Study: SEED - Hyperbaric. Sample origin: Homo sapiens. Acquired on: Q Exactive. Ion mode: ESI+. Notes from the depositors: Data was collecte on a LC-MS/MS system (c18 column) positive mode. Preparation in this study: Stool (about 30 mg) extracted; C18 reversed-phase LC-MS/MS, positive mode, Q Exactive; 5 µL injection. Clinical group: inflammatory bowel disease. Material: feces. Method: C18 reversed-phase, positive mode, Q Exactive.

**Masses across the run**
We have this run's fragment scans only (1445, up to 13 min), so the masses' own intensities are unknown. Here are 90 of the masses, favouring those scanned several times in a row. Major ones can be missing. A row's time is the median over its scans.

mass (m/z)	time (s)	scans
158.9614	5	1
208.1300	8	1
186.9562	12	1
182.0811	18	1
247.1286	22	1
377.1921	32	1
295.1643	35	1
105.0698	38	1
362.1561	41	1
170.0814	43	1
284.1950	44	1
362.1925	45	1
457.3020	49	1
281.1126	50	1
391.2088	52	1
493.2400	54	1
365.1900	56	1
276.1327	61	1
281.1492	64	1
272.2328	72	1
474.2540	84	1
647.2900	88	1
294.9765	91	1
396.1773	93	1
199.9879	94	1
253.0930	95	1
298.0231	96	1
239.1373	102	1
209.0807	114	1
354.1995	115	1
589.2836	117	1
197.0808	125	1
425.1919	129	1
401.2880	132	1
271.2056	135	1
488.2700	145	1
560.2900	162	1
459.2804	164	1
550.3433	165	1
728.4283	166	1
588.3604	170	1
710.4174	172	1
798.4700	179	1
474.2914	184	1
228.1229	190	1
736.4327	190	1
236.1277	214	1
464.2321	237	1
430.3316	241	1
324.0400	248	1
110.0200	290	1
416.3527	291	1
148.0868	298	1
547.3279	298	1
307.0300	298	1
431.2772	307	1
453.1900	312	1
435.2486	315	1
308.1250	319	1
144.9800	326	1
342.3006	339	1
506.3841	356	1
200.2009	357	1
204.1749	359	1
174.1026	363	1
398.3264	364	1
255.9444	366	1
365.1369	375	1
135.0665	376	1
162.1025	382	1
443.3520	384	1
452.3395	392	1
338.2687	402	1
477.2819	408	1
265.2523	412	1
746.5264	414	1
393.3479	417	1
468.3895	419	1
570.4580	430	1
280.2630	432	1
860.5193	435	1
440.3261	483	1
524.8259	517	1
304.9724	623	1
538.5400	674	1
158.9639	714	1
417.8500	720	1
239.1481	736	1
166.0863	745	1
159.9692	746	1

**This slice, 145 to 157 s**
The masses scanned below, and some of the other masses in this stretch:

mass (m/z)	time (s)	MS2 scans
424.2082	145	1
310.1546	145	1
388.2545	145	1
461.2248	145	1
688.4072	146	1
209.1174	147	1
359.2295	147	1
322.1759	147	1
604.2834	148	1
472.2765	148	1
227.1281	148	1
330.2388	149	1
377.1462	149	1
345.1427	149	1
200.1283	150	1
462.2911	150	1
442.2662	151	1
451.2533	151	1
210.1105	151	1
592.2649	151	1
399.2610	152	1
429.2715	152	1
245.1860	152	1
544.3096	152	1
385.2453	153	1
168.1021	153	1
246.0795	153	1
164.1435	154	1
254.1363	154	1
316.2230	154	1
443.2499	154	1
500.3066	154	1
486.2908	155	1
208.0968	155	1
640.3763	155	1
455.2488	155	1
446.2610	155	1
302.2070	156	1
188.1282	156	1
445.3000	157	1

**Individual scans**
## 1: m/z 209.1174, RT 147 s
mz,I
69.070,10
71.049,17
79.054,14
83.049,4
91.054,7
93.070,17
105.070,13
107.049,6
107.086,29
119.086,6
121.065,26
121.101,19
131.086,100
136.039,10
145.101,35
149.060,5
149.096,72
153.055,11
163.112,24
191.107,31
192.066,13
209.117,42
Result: The ion is C12H17O3+.

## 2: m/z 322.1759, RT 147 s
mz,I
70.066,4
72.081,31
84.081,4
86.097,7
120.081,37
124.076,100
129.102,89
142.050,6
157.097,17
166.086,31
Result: C16H24N3O4+; most likely C16H23N3O4 as [M+H]+. No structure assigned.

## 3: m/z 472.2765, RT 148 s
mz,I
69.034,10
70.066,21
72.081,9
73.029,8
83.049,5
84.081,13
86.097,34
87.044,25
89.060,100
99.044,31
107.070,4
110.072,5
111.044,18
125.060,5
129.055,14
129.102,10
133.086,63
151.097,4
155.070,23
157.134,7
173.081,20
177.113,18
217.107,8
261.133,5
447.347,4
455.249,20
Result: The ion is C20H42NO11+.

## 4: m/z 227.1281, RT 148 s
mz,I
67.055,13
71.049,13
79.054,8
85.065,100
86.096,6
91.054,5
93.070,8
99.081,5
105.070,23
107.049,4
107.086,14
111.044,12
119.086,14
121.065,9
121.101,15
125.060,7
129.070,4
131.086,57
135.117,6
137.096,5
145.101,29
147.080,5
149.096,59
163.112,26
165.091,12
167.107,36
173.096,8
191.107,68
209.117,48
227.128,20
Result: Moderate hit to 12-hydroxyjasmonic acid, O=C(O)CC1CCC(=O)C1CC=CCCO; C12H18O4 as [M+H]+. The formula is firmer than the structure.

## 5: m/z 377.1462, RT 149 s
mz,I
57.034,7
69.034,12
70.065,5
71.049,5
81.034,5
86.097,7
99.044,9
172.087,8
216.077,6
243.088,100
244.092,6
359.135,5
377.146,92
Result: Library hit: Riboflavin; C17H20N4O6; [M+H]+; Cc1cc2nc3c(O)nc(=O)nc-3n(CC(O)C(O)C(O)CO)c2cc1C.

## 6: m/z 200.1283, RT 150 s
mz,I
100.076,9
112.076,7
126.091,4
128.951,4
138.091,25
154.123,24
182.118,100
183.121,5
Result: C10H18NO3+; most likely C10H17NO3 as [M+H]+. No structure assigned.
Structure candidates for C10H17NO3 [M+H]+, most likely first:
- 5-(2-oxopiperidin-1-yl)pentanoic acid, O=C(O)CCCCN1CCCCC1=O: 0.48
- none of these: 0.52

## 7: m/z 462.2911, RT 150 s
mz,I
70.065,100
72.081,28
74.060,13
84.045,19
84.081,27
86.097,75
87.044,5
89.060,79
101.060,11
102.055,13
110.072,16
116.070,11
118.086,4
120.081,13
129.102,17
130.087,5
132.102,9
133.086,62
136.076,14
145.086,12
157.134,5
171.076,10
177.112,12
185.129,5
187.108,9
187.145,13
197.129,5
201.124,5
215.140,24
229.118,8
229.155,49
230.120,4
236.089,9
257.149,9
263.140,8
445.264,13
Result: Neutral losses: NH3 to 445.264. Low-mass fragments fit 133.086 C6H13O3+, 89.060 C4H9O2+, 86.097 C5H12N+, 72.081 C4H10N+, 70.065 C4H8N+. Formula candidates: C20H40N5O7+, score 0.31.

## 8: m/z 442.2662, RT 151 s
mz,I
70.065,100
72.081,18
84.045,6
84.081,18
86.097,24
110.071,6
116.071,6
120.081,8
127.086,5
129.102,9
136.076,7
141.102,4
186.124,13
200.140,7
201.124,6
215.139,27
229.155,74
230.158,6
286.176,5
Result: C20H36N5O6+; most likely C20H35N5O6 as [M+H]+. No structure assigned.
Structure candidates for C20H35N5O6 [M+H]+, most likely first:
- CCC(C)C(NC(=O)C1CCCN1C(=O)C(NC(=O)C(N)CC(N)=O)C(C)C)C(=O)O (in silico): 0.10
- CC(C)CC(NC(=O)C1CCCN1C(=O)C(NC(=O)C(N)CC(N)=O)C(C)C)C(=O)O (in silico): 0.05
- none of these: 0.85

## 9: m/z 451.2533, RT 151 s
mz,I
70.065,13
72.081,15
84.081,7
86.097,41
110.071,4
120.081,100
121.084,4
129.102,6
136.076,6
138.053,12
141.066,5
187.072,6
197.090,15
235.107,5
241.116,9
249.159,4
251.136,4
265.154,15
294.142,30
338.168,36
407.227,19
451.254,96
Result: C20H36N4NaO6+; most likely C20H36N4O6 as [M+Na]+. No structure assigned. Another ion of the same compound would help confirm this.

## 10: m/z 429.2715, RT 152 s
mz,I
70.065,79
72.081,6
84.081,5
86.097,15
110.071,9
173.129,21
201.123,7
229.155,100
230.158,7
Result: Comes out with scan 9, and the two masses fit one molecule, C20H36N4O6, as [M+Na]+ there and [M+H]+ here. That would make the ion C20H37N4O6+.
Structure candidates for C20H36N4O6 [M+H]+, most likely first:
- CCC(C)C(NC(=O)C1CCCN1C(=O)C(NC(=O)C(N)C(C)O)C(C)C)C(=O)O (in silico): 0.09
- CC(C)CC(NC(=O)C1CCCN1C(=O)C(NC(=O)C(N)C(C)O)C(C)C)C(=O)O (in silico): 0.03
- none of these: 0.88

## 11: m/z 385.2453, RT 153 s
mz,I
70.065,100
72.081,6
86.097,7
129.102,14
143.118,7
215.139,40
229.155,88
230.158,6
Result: C18H33N4O5+; most likely C18H32N4O5 as [M+H]+. No structure assigned.
Structure candidates for C18H32N4O5 [M+H]+, most likely first:
- CC(C)CC(NC(=O)C1CCCN1C(=O)CNC(=O)C(N)C(C)C)C(=O)O (in silico): 0.04
- CCC(C)C(NC(=O)C1CCCN1C(=O)CNC(=O)C(N)C(C)C)C(=O)O (in silico): 0.04
- CCC(C)C(NC(=O)C1CCCN1C(=O)C(NC(=O)CN)C(C)C)C(=O)O (in silico): 0.03
- none of these: 0.89

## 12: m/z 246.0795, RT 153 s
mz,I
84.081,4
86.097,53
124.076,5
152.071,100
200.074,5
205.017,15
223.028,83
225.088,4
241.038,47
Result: Low-mass fragments fit 152.071 C8H10NO2+, 124.076 C7H10NO+, 86.097 C5H12N+.

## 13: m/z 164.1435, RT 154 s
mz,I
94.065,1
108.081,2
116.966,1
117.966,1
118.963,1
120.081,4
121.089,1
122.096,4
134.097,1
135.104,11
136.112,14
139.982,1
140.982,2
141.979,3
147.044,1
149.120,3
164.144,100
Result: C11H18N+; most likely C11H17N as [M+H]+. No structure assigned.

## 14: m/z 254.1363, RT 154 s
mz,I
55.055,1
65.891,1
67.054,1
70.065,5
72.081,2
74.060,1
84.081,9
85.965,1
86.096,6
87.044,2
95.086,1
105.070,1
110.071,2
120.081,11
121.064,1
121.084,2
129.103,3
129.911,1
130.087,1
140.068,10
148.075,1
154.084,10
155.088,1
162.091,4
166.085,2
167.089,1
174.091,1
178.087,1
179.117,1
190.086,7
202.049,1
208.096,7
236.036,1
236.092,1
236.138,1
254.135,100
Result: Tentative composition C11H21NNaO4+.

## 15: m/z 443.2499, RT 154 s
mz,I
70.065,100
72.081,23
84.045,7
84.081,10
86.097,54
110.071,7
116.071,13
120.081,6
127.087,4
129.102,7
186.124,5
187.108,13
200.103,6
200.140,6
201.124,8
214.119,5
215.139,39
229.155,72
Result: C20H35N4O7+; most likely C20H34N4O7 as [M+H]+. No structure assigned.

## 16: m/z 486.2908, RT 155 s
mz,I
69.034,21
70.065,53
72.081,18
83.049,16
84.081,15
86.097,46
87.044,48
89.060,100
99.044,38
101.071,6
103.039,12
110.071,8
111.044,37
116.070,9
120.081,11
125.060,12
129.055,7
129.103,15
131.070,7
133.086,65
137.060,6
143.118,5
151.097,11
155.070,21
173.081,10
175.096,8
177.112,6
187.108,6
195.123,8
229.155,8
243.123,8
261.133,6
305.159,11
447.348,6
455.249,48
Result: The ion is C21H44NO11+.

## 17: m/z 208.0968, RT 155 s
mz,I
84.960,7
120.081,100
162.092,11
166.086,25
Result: Level 2: N-acetylphenylalanine | C11H13NO3 | [M+H]+ | O=C(O)C(Cc1ccccc1)N=C(C)O

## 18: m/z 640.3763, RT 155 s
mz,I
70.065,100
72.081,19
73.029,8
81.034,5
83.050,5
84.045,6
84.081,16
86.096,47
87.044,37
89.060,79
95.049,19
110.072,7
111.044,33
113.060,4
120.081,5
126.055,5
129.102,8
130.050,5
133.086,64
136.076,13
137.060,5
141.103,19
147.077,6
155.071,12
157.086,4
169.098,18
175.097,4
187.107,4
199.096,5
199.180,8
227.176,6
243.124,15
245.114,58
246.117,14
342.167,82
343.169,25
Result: Low-mass fragments fit 133.086 C6H13O3+, 89.060 C4H9O2+, 87.044 C4H7O2+, 86.096 C5H12N+, 70.065 C4H8N+.

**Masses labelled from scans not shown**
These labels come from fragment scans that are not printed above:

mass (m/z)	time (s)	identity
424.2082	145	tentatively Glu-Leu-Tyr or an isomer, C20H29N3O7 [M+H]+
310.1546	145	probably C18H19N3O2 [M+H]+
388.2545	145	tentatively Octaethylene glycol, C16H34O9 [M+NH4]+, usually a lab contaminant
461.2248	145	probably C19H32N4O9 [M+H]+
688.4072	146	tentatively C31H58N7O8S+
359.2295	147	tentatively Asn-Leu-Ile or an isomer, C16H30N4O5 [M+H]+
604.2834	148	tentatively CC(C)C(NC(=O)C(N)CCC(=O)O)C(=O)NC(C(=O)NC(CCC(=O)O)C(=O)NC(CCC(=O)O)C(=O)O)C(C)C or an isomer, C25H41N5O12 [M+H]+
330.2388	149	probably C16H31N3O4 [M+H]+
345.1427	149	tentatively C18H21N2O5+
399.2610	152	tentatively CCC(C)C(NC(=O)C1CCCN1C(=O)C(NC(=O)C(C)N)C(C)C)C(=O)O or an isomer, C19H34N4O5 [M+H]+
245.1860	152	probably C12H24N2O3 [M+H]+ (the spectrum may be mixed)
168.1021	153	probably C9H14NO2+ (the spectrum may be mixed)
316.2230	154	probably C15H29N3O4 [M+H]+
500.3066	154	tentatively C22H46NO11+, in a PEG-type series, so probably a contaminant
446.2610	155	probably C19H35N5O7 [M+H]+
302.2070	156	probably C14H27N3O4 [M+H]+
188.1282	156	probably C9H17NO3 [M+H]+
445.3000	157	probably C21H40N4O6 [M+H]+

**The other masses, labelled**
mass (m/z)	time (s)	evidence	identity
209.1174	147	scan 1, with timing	probably [M+H-H2O]+ of the molecule that gives 227.1281 (tentatively 12-hydroxyjasmonic acid or an isomer)
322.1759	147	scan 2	probably C16H23N3O4 [M+H]+
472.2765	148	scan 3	C20H42NO11+, in a PEG-type series, so probably a contaminant
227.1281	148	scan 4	tentatively 12-hydroxyjasmonic acid or an isomer, C12H18O4 [M+H]+
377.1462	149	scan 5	putatively Riboflavin, C17H20N4O6 [M+H]+
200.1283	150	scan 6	probably C10H17NO3 [M+H]+
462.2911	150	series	likely a PEG-type polymer or detergent, one of a series 44.026 Da apart in neutral mass
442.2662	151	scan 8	probably C20H35N5O6 [M+H]+
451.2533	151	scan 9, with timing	probably [M+Na]+ of the molecule that gives 429.2715 (C20H36N4O6)
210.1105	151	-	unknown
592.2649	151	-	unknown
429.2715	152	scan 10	probably C20H36N4O6 [M+H]+
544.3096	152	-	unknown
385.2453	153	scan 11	probably C18H32N4O5 [M+H]+
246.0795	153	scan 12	unknown
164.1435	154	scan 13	probably C11H17N [M+H]+
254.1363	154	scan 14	tentatively C11H21NNaO4+
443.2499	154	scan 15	probably C20H34N4O7 [M+H]+
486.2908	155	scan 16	C21H44NO11+
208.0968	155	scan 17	putatively N-acetylphenylalanine, C11H13NO3 [M+H]+
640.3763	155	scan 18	unknown
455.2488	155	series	likely a PEG-type polymer or detergent, one of a series 44.026 Da apart in neutral mass

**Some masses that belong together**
- At 148 s, 2 masses probably come from one molecule, tentatively 12-hydroxyjasmonic acid or an isomer (C12H18O4): 227.1281 [M+H]+ and 209.1174 [M+H-H2O]+.
- At 152 s, 2 masses probably come from one molecule, C20H36N4O6: 429.2715 [M+H]+ and 451.2533 [M+Na]+.